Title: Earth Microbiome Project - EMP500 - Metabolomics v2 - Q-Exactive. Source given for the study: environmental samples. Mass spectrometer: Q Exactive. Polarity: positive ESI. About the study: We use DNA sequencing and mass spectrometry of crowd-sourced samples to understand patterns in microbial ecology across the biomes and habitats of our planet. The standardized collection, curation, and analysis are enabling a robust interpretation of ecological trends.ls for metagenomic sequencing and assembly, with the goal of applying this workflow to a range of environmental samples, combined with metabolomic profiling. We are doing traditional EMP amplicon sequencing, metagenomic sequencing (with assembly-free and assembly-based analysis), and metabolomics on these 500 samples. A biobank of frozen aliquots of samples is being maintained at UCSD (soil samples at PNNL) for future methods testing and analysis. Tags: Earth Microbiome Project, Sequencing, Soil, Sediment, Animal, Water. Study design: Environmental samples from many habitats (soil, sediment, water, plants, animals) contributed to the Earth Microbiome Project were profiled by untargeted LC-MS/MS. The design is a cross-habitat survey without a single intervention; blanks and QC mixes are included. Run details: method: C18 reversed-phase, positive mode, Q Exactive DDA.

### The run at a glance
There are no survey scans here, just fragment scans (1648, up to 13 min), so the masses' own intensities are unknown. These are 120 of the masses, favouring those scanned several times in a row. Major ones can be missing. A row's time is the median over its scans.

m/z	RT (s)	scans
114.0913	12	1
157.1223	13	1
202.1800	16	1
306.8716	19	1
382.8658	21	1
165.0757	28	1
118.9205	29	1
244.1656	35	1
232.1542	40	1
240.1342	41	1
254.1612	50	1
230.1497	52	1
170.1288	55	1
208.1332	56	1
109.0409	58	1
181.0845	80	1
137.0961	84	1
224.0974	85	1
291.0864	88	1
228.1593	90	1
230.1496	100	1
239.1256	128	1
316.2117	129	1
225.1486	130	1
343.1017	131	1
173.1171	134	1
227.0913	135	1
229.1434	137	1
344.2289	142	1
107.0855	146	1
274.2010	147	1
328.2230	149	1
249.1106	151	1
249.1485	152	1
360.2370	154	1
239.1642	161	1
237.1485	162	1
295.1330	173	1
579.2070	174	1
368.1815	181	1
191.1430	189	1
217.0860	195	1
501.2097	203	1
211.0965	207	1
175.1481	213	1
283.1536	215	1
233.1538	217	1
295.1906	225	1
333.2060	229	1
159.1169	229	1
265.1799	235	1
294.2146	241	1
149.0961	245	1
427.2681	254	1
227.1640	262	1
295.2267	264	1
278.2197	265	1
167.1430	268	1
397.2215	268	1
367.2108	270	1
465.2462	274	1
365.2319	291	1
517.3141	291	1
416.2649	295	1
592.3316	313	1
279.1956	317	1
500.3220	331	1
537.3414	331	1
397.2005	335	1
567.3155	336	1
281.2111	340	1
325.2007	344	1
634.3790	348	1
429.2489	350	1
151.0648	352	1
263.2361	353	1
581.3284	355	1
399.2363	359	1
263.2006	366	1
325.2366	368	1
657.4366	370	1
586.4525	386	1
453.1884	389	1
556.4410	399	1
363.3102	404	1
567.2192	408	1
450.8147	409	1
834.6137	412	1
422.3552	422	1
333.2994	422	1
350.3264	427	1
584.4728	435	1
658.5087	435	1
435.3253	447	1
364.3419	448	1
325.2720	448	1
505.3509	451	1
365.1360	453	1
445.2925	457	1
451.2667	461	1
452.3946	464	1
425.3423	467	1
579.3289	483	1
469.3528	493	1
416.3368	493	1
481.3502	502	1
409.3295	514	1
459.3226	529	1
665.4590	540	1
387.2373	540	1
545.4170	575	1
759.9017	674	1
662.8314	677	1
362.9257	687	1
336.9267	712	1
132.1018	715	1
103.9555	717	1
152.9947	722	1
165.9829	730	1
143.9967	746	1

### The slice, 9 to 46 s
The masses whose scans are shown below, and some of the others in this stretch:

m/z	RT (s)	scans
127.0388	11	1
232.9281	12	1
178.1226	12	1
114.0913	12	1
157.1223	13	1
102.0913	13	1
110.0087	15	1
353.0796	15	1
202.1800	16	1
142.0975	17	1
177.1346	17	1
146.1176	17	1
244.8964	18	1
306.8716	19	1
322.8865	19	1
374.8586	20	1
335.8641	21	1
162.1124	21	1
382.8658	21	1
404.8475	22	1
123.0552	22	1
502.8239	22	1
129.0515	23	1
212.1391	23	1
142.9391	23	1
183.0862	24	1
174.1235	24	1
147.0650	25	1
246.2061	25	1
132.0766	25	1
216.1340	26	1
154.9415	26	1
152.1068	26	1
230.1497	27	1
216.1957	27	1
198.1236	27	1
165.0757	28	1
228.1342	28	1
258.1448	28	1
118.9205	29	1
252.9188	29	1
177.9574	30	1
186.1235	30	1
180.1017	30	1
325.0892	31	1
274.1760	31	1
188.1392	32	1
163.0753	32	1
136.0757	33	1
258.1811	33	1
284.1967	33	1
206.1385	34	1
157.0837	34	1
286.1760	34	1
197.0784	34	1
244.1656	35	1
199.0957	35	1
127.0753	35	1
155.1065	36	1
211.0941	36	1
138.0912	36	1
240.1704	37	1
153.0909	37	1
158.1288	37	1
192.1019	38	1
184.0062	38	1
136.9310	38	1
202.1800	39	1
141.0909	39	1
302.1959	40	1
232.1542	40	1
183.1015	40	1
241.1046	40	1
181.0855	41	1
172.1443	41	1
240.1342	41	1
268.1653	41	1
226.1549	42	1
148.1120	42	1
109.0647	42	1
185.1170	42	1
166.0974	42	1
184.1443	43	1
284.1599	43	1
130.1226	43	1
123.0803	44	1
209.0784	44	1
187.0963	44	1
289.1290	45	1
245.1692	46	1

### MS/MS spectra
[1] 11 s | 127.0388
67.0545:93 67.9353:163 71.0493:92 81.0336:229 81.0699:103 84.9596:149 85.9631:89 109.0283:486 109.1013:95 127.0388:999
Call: The ion is C6H7O3+. (p = 1.00).
Peak assignments:
- 71.0493 C4H7O+ loss of C2O2
- 81.0336 C5H5O+ loss of CH2O2
- 109.0283 C6H5O2+ loss of H2O
- 127.0388 C6H7O3+ precursor

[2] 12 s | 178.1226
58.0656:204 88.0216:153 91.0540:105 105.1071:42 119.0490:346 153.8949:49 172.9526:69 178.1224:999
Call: The ion is C11H16NO+. (p = 1.00).
Peak assignments:
- 58.0656 C3H8N+
- 91.0540 C7H7+ loss of C4H9NO
- 119.0490 C8H7O+ loss of C3H9N
- 178.1224 C11H16NO+ precursor
Candidates for C11H16NO [M]+, with the chance of each:
- 0.34 (3-formylphenyl)methyl-trimethylazanium, C[N+](C)(C)Cc1cccc(C=O)c1
- 0.27 (2-formylphenyl)methyl-trimethylazanium, C[N+](C)(C)Cc1ccccc1C=O
- 0.16 trimethyl(phenacyl)azanium, C[N+](C)(C)CC(=O)c1ccccc1
- 0.04 (4-formylphenyl)methyl-trimethylazanium, C[N+](C)(C)Cc1ccc(C=O)cc1
- 0.19 not listed

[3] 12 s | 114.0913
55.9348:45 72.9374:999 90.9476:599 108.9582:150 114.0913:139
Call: Best ion formula, uncertain: C6H12NO+. Some main peaks are unassigned, so the spectrum may be mixed.

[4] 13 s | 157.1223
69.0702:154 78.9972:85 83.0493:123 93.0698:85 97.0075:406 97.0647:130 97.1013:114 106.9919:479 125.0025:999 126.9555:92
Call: Likely formula C9H16O2 ([M+H]+, ion C9H17O2+). Some main peaks are unassigned, so the spectrum may be mixed.

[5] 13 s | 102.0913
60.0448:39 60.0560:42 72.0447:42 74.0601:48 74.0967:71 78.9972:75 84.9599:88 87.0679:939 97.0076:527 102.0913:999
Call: The ion is C5H12NO+. Possibly formed in the source. (p = 1.00).
Peak assignments:
- 60.0448 C2H6NO+ loss of C3H6
- 72.0447 C3H6NO+ loss of C2H6
- 74.0601 C3H8NO+ loss of C2H4
- 74.0967 C4H12N+ loss of CO
- 102.0913 C5H12NO+ precursor

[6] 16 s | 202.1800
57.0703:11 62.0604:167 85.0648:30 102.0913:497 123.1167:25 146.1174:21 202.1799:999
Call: Neutral formula C11H23NO2 ([M+H]+); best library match 4-Hydroxy-1-(2-hydroxyethyl)-2,2,6,6-tetramethylpiperidine, SMILES C1(O)CC(C)(C)N(CCO)C(C)(C)C1. A positional isomer or stereoisomer could give the same spectrum.
Peak assignments:
- 62.0604 C2H8NO+
- 85.0648 C5H9O+
- 102.0913 C5H12NO+
- 123.1167 C9H15+
- 146.1174 C7H16NO2+ loss of C4H8
- 202.1799 C11H24NO2+ precursor

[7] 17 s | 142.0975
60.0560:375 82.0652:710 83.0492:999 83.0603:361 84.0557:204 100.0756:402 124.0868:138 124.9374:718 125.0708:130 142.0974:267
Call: Likely formula C6H11N3O ([M+H]+, ion C6H12N3O+). (p = 0.80).
Peak assignments:
- 82.0652 C5H8N+ loss of CH4N2O
- 83.0492 C5H7O+ loss of CH5N3
- 83.0603 C4H7N2+ loss of C2H5NO
- 84.0557 C3H6N3+ loss of C3H6O
- 100.0756 C5H10NO+ loss of CH2N2
- 124.0868 C6H10N3+ loss of H2O
- 125.0708 C6H9N2O+ loss of NH3
- 142.0974 C6H12N3O+ precursor

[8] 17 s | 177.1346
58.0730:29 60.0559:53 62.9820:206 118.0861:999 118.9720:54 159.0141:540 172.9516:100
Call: The ion is C6H17N4O2+. This ion alone may not settle the call. (p = 0.95).
Peak assignments:
- 118.0861 C5H12NO2+ loss of CH5N3

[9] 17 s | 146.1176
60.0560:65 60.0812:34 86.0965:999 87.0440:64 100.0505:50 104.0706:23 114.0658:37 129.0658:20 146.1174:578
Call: The ion is C7H16NO2+. (p = 1.00).
Peak assignments:
- 86.0965 C5H12N+ loss of C2H4O2
- 87.0440 C4H7O2+ loss of C3H9N
- 146.1174 C7H16NO2+ precursor

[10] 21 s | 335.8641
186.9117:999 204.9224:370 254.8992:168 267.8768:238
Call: Reads as inorganic or metal-containing ion. (p = 0.80)

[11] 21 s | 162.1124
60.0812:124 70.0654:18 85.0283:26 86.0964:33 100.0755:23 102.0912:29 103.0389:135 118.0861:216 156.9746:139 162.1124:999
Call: The ion is C7H16NO3+. (p = 1.00).
Peak assignments:
- 60.0812 C3H10N+
- 70.0654 C4H8N+ loss of C3H8O3
- 85.0283 C4H5O2+
- 86.0964 C5H12N+ loss of C2H4O3
- 100.0755 C5H10NO+ loss of C2H6O2
- 102.0912 C5H12NO+ loss of C2H4O2
- 103.0389 C4H7O3+ loss of C3H9N
- 118.0861 C5H12NO2+ loss of C2H4O
- 162.1124 C7H16NO3+ precursor
Candidates for C7H16NO3 [M]+, with the chance of each:
- 0.07 (1-carboxy-2-hydroxypropyl)-trimethylazanium, CC(O)C(C(=O)O)[N+](C)(C)C
- 0.05 C[N+](C)(C)CC(=O)OCCO (in silico)
- 0.88 not listed

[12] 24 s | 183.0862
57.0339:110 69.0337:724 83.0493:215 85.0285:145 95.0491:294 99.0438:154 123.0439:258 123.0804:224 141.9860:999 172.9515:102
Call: The ion is C6H15O6+.

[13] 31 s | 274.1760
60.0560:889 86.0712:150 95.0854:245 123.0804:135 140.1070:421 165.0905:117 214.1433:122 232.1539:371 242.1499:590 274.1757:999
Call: Likely formula C12H23N3O4 ([M+H]+, ion C12H24N3O4+). (p = 0.77).
Peak assignments:
- 86.0712 C3H8N3+
- 95.0854 C7H11+
- 123.0804 C8H11O+
- 140.1070 C8H14NO+
- 165.0905 C10H13O2+
- 214.1433 C11H20NO3+ loss of CH4N2O
- 232.1539 C11H22NO4+ loss of CH2N2
- 242.1499 C11H20N3O3+ loss of CH4O
- 274.1757 C12H24N3O4+ precursor

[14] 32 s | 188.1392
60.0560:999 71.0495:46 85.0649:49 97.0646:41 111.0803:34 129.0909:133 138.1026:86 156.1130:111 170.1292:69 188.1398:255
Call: Likely formula C8H17N3O2 ([M+H]+, ion C8H18N3O2+). (p = 0.74).
Peak assignments:
- 71.0495 C4H7O+
- 85.0649 C5H9O+
- 97.0646 C6H9O+ loss of C2H9N3O
- 129.0909 C7H13O2+ loss of CH5N3
- 138.1026 C7H12N3+
- 156.1130 C7H14N3O+ loss of CH4O
- 170.1292 C8H16N3O+ loss of H2O
- 188.1398 C8H18N3O2+ precursor

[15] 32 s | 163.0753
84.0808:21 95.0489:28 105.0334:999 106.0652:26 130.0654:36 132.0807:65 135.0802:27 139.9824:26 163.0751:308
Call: Likely formula C10H10O2 ([M+H]+, ion C10H11O2+). (p = 0.94).
Peak assignments:
- 105.0334 C7H5O+ loss of C3H6O
- 163.0751 C10H11O2+ precursor

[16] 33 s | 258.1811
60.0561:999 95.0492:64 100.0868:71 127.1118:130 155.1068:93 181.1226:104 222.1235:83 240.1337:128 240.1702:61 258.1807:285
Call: Best ion formula, uncertain: C12H24N3O3+. (p = 0.51).
Peak assignments:
- 95.0492 C6H7O+
- 100.0868 C4H10N3+
- 127.1118 C8H15O+
- 155.1068 C9H15O2+
- 181.1226 C11H17O2+ loss of CH7N3O
- 240.1702 C12H22N3O2+ loss of H2O
- 258.1807 C12H24N3O3+ precursor

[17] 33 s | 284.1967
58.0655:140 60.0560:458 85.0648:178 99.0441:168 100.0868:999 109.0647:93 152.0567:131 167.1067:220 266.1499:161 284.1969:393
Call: Best ion formula, uncertain: C14H26N3O3+. This ion alone may not settle the call. (p = 0.69).
Peak assignments:
- 58.0655 C3H8N+
- 85.0648 C5H9O+
- 99.0441 C5H7O2+
- 100.0868 C4H10N3+
- 109.0647 C7H9O+
- 167.1067 C10H15O2+
- 284.1969 C14H26N3O3+ precursor

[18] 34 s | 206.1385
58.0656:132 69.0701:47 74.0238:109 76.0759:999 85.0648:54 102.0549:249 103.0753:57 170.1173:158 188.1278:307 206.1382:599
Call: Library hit: Dexpanthenol; C9H19NO4; [M+H]+; CC(C)(CO)C(O)C(=O)NCCCO. A positional isomer or stereoisomer could give the same spectrum. Class: Lipids and lipid-like molecules / Fatty Acyls.
Peak assignments:
- 58.0656 C3H8N+
- 69.0701 C5H9+
- 74.0238 C2H4NO2+
- 76.0759 C3H10NO+
- 85.0648 C5H9O+
- 102.0549 C4H8NO2+ (piece *C(=O)NCCCO)
- 103.0753 C5H11O2+ (piece *C(O)C(C)(C)CO)
- 170.1173 C9H16NO2+ loss of 2 H2O
- 188.1278 C9H18NO3+ loss of H2O
- 206.1382 C9H20NO4+ precursor

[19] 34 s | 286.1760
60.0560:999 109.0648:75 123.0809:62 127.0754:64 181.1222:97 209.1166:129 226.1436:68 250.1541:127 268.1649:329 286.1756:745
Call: Best ion formula, uncertain: C13H24N3O4+. (p = 0.71).
Peak assignments:
- 109.0648 C7H9O+
- 123.0809 C8H11O+
- 127.0754 C7H11O2+
- 181.1222 C11H17O2+
- 209.1166 C12H17O3+ loss of CH7N3O
- 226.1436 C12H20NO3+ loss of CH4N2O
- 250.1541 C13H20N3O2+ loss of 2 H2O
- 268.1649 C13H22N3O3+ loss of H2O
- 286.1756 C13H24N3O4+ precursor

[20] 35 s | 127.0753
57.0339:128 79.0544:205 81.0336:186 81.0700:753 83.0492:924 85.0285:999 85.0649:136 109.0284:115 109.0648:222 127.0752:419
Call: Likely formula C7H10O2 ([M+H]+, ion C7H11O2+). (p = 0.78).
Peak assignments:
- 57.0339 C3H5O+ loss of C4H6O
- 79.0544 C6H7+ loss of CH4O2
- 81.0336 C5H5O+ loss of C2H6O
- 81.0700 C6H9+ loss of CH2O2
- 83.0492 C5H7O+ loss of C2H4O
- 85.0285 C4H5O2+ loss of C3H6
- 85.0649 C5H9O+ loss of C2H2O
- 109.0648 C7H9O+ loss of H2O
- 127.0752 C7H11O2+ precursor
Candidates for C7H10O2 [M+H]+, with the chance of each:
- 0.08 2-oxohept-3-enal, CCCC=CC(=O)C=O
- 0.06 5-propylfuran-3-one, CCCC1=CC(=O)CO1
- 0.04 2-propylbut-2-enedial, CCCC(C=O)=CC=O
- 0.04 4-oxohept-2-enal, CCCC(=O)C=CC=O
- 0.78 not listed

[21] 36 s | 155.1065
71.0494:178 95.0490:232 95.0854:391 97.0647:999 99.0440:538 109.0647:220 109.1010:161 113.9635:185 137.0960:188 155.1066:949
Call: The ion is C9H15O2+. (p = 1.00).
Peak assignments:
- 71.0494 C4H7O+ loss of C5H8O
- 95.0490 C6H7O+ loss of C3H8O
- 95.0854 C7H11+ loss of C2H4O2
- 97.0647 C6H9O+ loss of C3H6O
- 99.0440 C5H7O2+ loss of C4H8
- 109.0647 C7H9O+ loss of C2H6O
- 109.1010 C8H13+ loss of CH2O2
- 137.0960 C9H13O+ loss of H2O
- 155.1066 C9H15O2+ precursor

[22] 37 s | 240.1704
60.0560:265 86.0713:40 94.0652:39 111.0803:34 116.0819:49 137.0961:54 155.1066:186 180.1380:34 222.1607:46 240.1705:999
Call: The ion is C12H22N3O2+. (p = 0.95).
Peak assignments:
- 86.0713 C3H8N3+
- 94.0652 C6H8N+
- 111.0803 C7H11O+
- 116.0819 C4H10N3O+
- 137.0961 C9H13O+
- 155.1066 C9H15O2+ loss of C3H7N3
- 180.1380 C11H18NO+ loss of CH4N2O
- 222.1607 C12H20N3O+ loss of H2O
- 240.1705 C12H22N3O2+ precursor

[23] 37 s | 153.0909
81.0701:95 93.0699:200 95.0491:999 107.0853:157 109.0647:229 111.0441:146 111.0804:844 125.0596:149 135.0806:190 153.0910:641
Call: The ion is C9H13O2+. (p = 1.00).
Peak assignments:
- 81.0701 C6H9+ loss of C3H4O2
- 93.0699 C7H9+ loss of C2H4O2
- 95.0491 C6H7O+ loss of C3H6O
- 107.0853 C8H11+ loss of CH2O2
- 109.0647 C7H9O+ loss of C2H4O
- 111.0441 C6H7O2+ loss of C3H6
- 111.0804 C7H11O+ loss of C2H2O
- 125.0596 C7H9O2+ loss of C2H4
- 135.0806 C9H11O+ loss of H2O
- 153.0910 C9H13O2+ precursor

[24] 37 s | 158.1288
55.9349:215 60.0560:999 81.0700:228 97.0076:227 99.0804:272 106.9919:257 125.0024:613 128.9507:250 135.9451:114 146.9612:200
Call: Best ion formula, uncertain: C7H16N3O+. Some main peaks are unassigned, so the spectrum may be mixed.

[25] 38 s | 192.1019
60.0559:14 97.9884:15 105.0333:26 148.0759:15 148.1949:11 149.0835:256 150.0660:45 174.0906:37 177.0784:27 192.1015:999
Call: The ion is C11H14NO2+. (p = 0.99).
Peak assignments:
- 105.0333 C7H5O+ loss of C4H9NO
- 148.0759 C9H10NO+ loss of C2H4O
- 149.0835 C9H11NO+•
- 174.0906 C11H12NO+ loss of H2O
- 177.0784 C10H11NO2+•
- 192.1015 C11H14NO2+ precursor

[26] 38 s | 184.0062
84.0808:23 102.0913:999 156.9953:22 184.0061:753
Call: Best ion formula, uncertain: C7H6NO3S+. Some main peaks are unassigned, so the spectrum may be mixed.

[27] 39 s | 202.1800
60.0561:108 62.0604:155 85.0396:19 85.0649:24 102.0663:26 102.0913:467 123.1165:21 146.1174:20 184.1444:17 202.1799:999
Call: Tentative: 4-Hydroxy-1-(2-hydroxyethyl)-2,2,6,6-tetramethylpiperidine (C11H23NO2, [M+H]+), CC1(C)CC(O)CC(C)(C)N1CCO, or a close isomer.
Peak assignments:
- 62.0604 C2H8NO+
- 85.0649 C5H9O+
- 102.0913 C5H12NO+
- 123.1165 C9H15+
- 146.1174 C7H16NO2+ loss of C4H8
- 202.1799 C11H24NO2+ precursor

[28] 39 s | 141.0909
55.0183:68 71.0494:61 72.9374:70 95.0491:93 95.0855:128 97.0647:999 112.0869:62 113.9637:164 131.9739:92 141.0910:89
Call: The ion is C8H13O2+. (p = 0.99).
Peak assignments:
- 55.0183 C3H3O+ loss of C5H10O
- 71.0494 C4H7O+ loss of C4H6O
- 95.0491 C6H7O+ loss of C2H6O
- 95.0855 C7H11+ loss of CH2O2
- 97.0647 C6H9O+ loss of C2H4O
- 141.0910 C8H13O2+ precursor

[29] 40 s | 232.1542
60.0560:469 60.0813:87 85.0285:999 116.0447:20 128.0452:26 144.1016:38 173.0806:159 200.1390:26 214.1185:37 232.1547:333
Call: CAR 4:0, C11H21NO4, [M+H]+; acylcarnitine by its class-specific fragments. Branching and the place of the chain on the backbone are not determined.
Peak assignments:
- 60.0813 C3H10N+
- 85.0285 C4H5O2+
- 173.0806 C8H13O4+ loss of C3H9N
- 232.1547 C11H22NO4+ precursor

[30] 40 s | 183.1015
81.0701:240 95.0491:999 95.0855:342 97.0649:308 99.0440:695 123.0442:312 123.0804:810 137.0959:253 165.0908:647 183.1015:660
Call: The ion is C10H15O3+. (p = 0.97).
Peak assignments:
- 81.0701 C6H9+
- 95.0491 C6H7O+ loss of C4H8O2
- 95.0855 C7H11+ loss of C3H4O3
- 97.0649 C6H9O+ loss of C4H6O2
- 99.0440 C5H7O2+ loss of C5H8O
- 123.0442 C7H7O2+ loss of C3H8O
- 123.0804 C8H11O+ loss of C2H4O2
- 137.0959 C9H13O+ loss of CH2O2
- 165.0908 C10H13O2+ loss of H2O
- 183.1015 C10H15O3+ precursor

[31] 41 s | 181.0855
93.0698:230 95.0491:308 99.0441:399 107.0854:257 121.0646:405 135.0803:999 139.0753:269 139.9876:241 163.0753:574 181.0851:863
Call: The ion is C10H13O3+. (p = 1.00).
Peak assignments:
- 93.0698 C7H9+ loss of C3H4O3
- 95.0491 C6H7O+ loss of C4H6O2
- 99.0441 C5H7O2+ loss of C5H6O
- 107.0854 C8H11+ loss of C2H2O3
- 121.0646 C8H9O+ loss of C2H4O2
- 135.0803 C9H11O+ loss of CH2O2
- 139.0753 C8H11O2+ loss of C2H2O
- 163.0753 C10H11O2+ loss of H2O
- 181.0851 C10H13O3+ precursor

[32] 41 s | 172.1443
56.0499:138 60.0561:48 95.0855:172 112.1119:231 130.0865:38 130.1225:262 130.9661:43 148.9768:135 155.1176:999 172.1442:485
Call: The ion is C8H18N3O+. (p = 0.99).
Peak assignments:
- 56.0499 C3H6N+
- 95.0855 C7H11+ loss of CH7N3O
- 112.1119 C7H14N+ loss of CH4N2O
- 130.1225 C7H16NO+ loss of CH2N2
- 155.1176 C8H15N2O+ loss of NH3
- 172.1442 C8H18N3O+ precursor

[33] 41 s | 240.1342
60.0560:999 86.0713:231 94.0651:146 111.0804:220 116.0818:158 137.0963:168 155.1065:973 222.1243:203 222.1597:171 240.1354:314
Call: Likely formula C11H17N3O3 ([M+H]+, ion C11H18N3O3+). (p = 0.82).
Peak assignments:
- 86.0713 C3H8N3+
- 94.0651 C6H8N+
- 111.0804 C7H11O+
- 116.0818 C4H10N3O+
- 137.0963 C9H13O+
- 155.1065 C9H15O2+ loss of C2H3N3O
- 222.1243 C11H16N3O2+ loss of H2O
- 240.1354 C11H18N3O3+ precursor

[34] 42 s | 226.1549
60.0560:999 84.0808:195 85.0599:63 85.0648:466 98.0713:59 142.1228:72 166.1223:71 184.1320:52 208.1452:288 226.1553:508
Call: [M+H]+ of C11H19N3O2; best candidate, uncertain: C=CCCC(=O)NC(=N)NC(=O)CC(C)C. (p = 0.50).
Peak assignments:
- 84.0808 C5H10N+
- 85.0648 C5H9O+
- 98.0713 C4H8N3+
- 142.1228 C8H16NO+ loss of C3H4N2O
- 166.1223 C10H16NO+ loss of CH4N2O
- 208.1452 C11H18N3O+ loss of H2O
- 226.1553 C11H20N3O2+ precursor
Candidates for C11H19N3O2 [M+H]+, with the chance of each:
- 0.50 C=CCCC(=O)NC(=N)NC(=O)CC(C)C
- 0.50 not listed

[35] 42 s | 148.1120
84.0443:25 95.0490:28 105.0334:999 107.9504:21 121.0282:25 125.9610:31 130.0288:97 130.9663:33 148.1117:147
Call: The ion is C10H14N+. This ion alone may not settle the call. Some main peaks are unassigned, so the spectrum may be mixed.

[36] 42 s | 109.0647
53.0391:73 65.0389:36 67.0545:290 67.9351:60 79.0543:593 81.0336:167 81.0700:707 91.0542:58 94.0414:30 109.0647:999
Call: The ion is C7H9O+. (p = 1.00).
Peak assignments:
- 53.0391 C4H5+ loss of C3H4O
- 65.0389 C5H5+ loss of C2H4O
- 67.0545 C5H7+ loss of C2H2O
- 79.0543 C6H7+ loss of CH2O
- 81.0336 C5H5O+ loss of C2H4
- 81.0700 C6H9+ loss of CO
- 91.0542 C7H7+ loss of H2O
- 109.0647 C7H9O+ precursor

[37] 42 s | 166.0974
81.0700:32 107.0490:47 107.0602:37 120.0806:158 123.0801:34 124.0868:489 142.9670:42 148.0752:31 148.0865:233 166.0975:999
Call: Likely formula C8H11N3O ([M+H]+, ion C8H12N3O+). (p = 0.93).
Peak assignments:
- 81.0700 C6H9+ loss of C2H3N3O
- 107.0490 C7H7O+ loss of CH5N3
- 107.0602 C6H7N2+ loss of C2H5NO
- 124.0868 C6H10N3+ loss of C2H2O
- 148.0865 C8H10N3+ loss of H2O
- 166.0975 C8H12N3O+ precursor
Candidates for C8H11N3O [M+H]+, with the chance of each:
- 0.14 N-(4,6-dimethylpyrimidin-2-yl)acetamide, CC(=O)Nc1nc(C)cc(C)n1
- 0.03 N-(2,4-diaminophenyl)acetamide, CC(=O)Nc1ccc(N)cc1N
- 0.83 not listed

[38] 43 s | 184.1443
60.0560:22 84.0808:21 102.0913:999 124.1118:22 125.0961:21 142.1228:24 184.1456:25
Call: The ion is C9H18N3O+. (p = 0.95).
Peak assignments:
- 102.0913 C5H12NO+ loss of C4H6N2
- 184.1456 C9H18N3O+ precursor

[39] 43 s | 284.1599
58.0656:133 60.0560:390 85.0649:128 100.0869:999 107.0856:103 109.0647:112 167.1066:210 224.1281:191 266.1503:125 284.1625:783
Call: Mass differences fit H2O to 266.1503. Tentative formulas, best first: C13H22N3O4+ 0.87. The first would be C13H21N3O4 as [M+H]+. If C13H22N3O4+: assigned ions: 266.1503 C13H20N3O3+, 224.1281 C12H18NO3+, 167.1066 C10H15O2+, 109.0647 C7H9O+, 107.0856 C8H11+, 100.0869 C4H10N3+, 85.0649 C5H9O+, 58.0656 C3H8N+.

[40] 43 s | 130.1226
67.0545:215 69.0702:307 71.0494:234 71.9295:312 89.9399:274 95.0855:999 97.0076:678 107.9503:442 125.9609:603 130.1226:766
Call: Likely formula C7H15NO ([M+H]+, ion C7H16NO+).

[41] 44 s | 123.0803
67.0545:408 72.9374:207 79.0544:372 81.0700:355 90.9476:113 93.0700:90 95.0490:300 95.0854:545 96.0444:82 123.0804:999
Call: The ion is C8H11O+. (p = 1.00).
Peak assignments:
- 67.0545 C5H7+ loss of C3H4O
- 79.0544 C6H7+ loss of C2H4O
- 81.0700 C6H9+ loss of C2H2O
- 93.0700 C7H9+ loss of CH2O
- 95.0490 C6H7O+ loss of C2H4
- 95.0854 C7H11+ loss of CO
- 123.0804 C8H11O+ precursor

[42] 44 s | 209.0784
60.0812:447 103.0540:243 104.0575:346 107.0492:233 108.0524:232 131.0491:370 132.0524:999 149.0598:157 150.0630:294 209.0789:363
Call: The ion is C9H14NaO4+. This ion alone may not settle the call.

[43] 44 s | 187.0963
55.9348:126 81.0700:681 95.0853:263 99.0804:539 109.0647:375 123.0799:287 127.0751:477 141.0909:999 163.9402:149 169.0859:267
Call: Likely formula C9H14O4 ([M+H]+, ion C9H15O4+). (p = 0.93).
Peak assignments:
- 81.0700 C6H9+
- 95.0853 C7H11+ loss of C2H4O4
- 99.0804 C6H11O+ loss of C3H4O3
- 109.0647 C7H9O+ loss of C2H6O3
- 123.0799 C8H11O+ loss of CH2O2 + H2O
- 127.0751 C7H11O2+ loss of C2H4O2
- 141.0909 C8H13O2+ loss of CH2O2
- 169.0859 C9H13O3+ loss of H2O

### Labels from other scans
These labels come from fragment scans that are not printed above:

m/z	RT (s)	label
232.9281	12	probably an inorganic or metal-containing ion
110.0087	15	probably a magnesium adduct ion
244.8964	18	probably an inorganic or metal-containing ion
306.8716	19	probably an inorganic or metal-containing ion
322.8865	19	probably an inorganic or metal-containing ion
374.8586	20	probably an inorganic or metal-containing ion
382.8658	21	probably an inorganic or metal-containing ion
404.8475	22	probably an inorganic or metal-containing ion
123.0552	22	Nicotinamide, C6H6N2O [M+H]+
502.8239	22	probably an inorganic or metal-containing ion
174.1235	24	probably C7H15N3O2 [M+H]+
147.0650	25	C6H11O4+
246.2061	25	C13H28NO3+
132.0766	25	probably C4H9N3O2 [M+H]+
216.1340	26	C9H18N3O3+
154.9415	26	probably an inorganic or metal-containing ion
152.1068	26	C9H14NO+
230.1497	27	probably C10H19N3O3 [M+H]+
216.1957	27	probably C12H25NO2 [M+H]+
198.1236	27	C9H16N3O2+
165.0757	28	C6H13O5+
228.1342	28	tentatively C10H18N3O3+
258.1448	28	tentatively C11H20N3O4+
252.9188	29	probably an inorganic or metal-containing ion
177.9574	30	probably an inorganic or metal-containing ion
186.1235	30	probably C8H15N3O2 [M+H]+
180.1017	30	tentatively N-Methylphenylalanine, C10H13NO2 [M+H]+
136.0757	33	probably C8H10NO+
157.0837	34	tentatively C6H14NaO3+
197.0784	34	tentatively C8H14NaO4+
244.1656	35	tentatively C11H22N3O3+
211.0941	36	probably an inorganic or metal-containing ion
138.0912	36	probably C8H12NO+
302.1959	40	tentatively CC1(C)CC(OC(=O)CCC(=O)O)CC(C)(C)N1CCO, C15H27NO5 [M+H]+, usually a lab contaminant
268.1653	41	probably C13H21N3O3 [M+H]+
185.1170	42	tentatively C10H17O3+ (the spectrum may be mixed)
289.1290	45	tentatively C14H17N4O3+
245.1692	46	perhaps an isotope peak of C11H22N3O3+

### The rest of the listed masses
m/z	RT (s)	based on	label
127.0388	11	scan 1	C6H7O3+
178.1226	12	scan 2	C11H16NO+
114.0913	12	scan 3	tentatively C6H12NO+ (the spectrum may be mixed)
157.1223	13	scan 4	probably C9H16O2 [M+H]+ (the spectrum may be mixed)
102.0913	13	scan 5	C5H12NO+
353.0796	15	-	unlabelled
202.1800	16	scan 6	putatively 4-Hydroxy-1-(2-hydroxyethyl)-2,2,6,6-tetramethylpiperidine, C11H23NO2 [M+H]+, usually a lab contaminant
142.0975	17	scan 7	probably C6H11N3O [M+H]+
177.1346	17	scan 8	probably C6H17N4O2+
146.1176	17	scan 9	C7H16NO2+
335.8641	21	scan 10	probably an inorganic or metal-containing ion
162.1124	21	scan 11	C7H16NO3+
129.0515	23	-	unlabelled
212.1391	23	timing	probably [M+H-H2O]+ of the molecule that gives 230.1497 (C10H19N3O3)
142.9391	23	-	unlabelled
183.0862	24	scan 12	probably C6H15O6+
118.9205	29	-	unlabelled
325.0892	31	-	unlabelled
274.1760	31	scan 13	probably C12H23N3O4 [M+H]+
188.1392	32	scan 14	probably C8H17N3O2 [M+H]+
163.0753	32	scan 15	probably C10H10O2 [M+H]+
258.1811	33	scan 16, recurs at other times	tentatively C12H24N3O3+ (perhaps background, or a peak's tail)
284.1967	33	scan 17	tentatively C14H26N3O3+
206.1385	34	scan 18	putatively Dexpanthenol, C9H19NO4 [M+H]+
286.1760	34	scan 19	tentatively C13H24N3O4+
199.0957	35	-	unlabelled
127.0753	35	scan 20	probably C7H10O2 [M+H]+
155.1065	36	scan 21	C9H15O2+
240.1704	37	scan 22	C12H22N3O2+
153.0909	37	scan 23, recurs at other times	C9H13O2+ (perhaps background, or a peak's tail)
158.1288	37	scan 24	tentatively C7H16N3O+ (the spectrum may be mixed)
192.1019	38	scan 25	C11H14NO2+
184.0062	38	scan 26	tentatively C7H6NO3S+ (the spectrum may be mixed)
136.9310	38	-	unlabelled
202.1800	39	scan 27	tentatively 4-Hydroxy-1-(2-hydroxyethyl)-2,2,6,6-tetramethylpiperidine or an isomer, C11H23NO2 [M+H]+, usually a lab contaminant
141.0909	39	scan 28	C8H13O2+
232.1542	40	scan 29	CAR 4:0, C11H21NO4 [M+H]+
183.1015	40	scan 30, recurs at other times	C10H15O3+ (perhaps background, or a peak's tail)
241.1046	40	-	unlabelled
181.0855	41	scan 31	C10H13O3+
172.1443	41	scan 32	C8H18N3O+
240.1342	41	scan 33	probably C11H17N3O3 [M+H]+
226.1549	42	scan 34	tentatively C=CCCC(=O)NC(=N)NC(=O)CC(C)C, C11H19N3O2 [M+H]+
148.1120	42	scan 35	probably C10H14N+ (the spectrum may be mixed)
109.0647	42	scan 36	C7H9O+
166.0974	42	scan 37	probably C8H11N3O [M+H]+
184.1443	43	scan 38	C9H18N3O+
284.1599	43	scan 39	unlabelled
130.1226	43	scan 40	probably C7H15NO [M+H]+
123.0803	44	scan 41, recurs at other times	C8H11O+ (perhaps background, or a peak's tail)
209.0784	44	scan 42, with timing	probably [M+Na]+ of the molecule that gives 187.0963 (C9H14O4)
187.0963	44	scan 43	probably C9H14O4 [M+H]+

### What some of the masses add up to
- At 27 s, 2 masses probably come from one molecule, C10H19N3O3: 230.1497 [M+H]+ and 212.1391 [M+H-H2O]+.
- At 44 s, 2 masses probably come from one molecule, C9H14O4: 187.0963 [M+H]+ and 209.0784 [M+Na]+.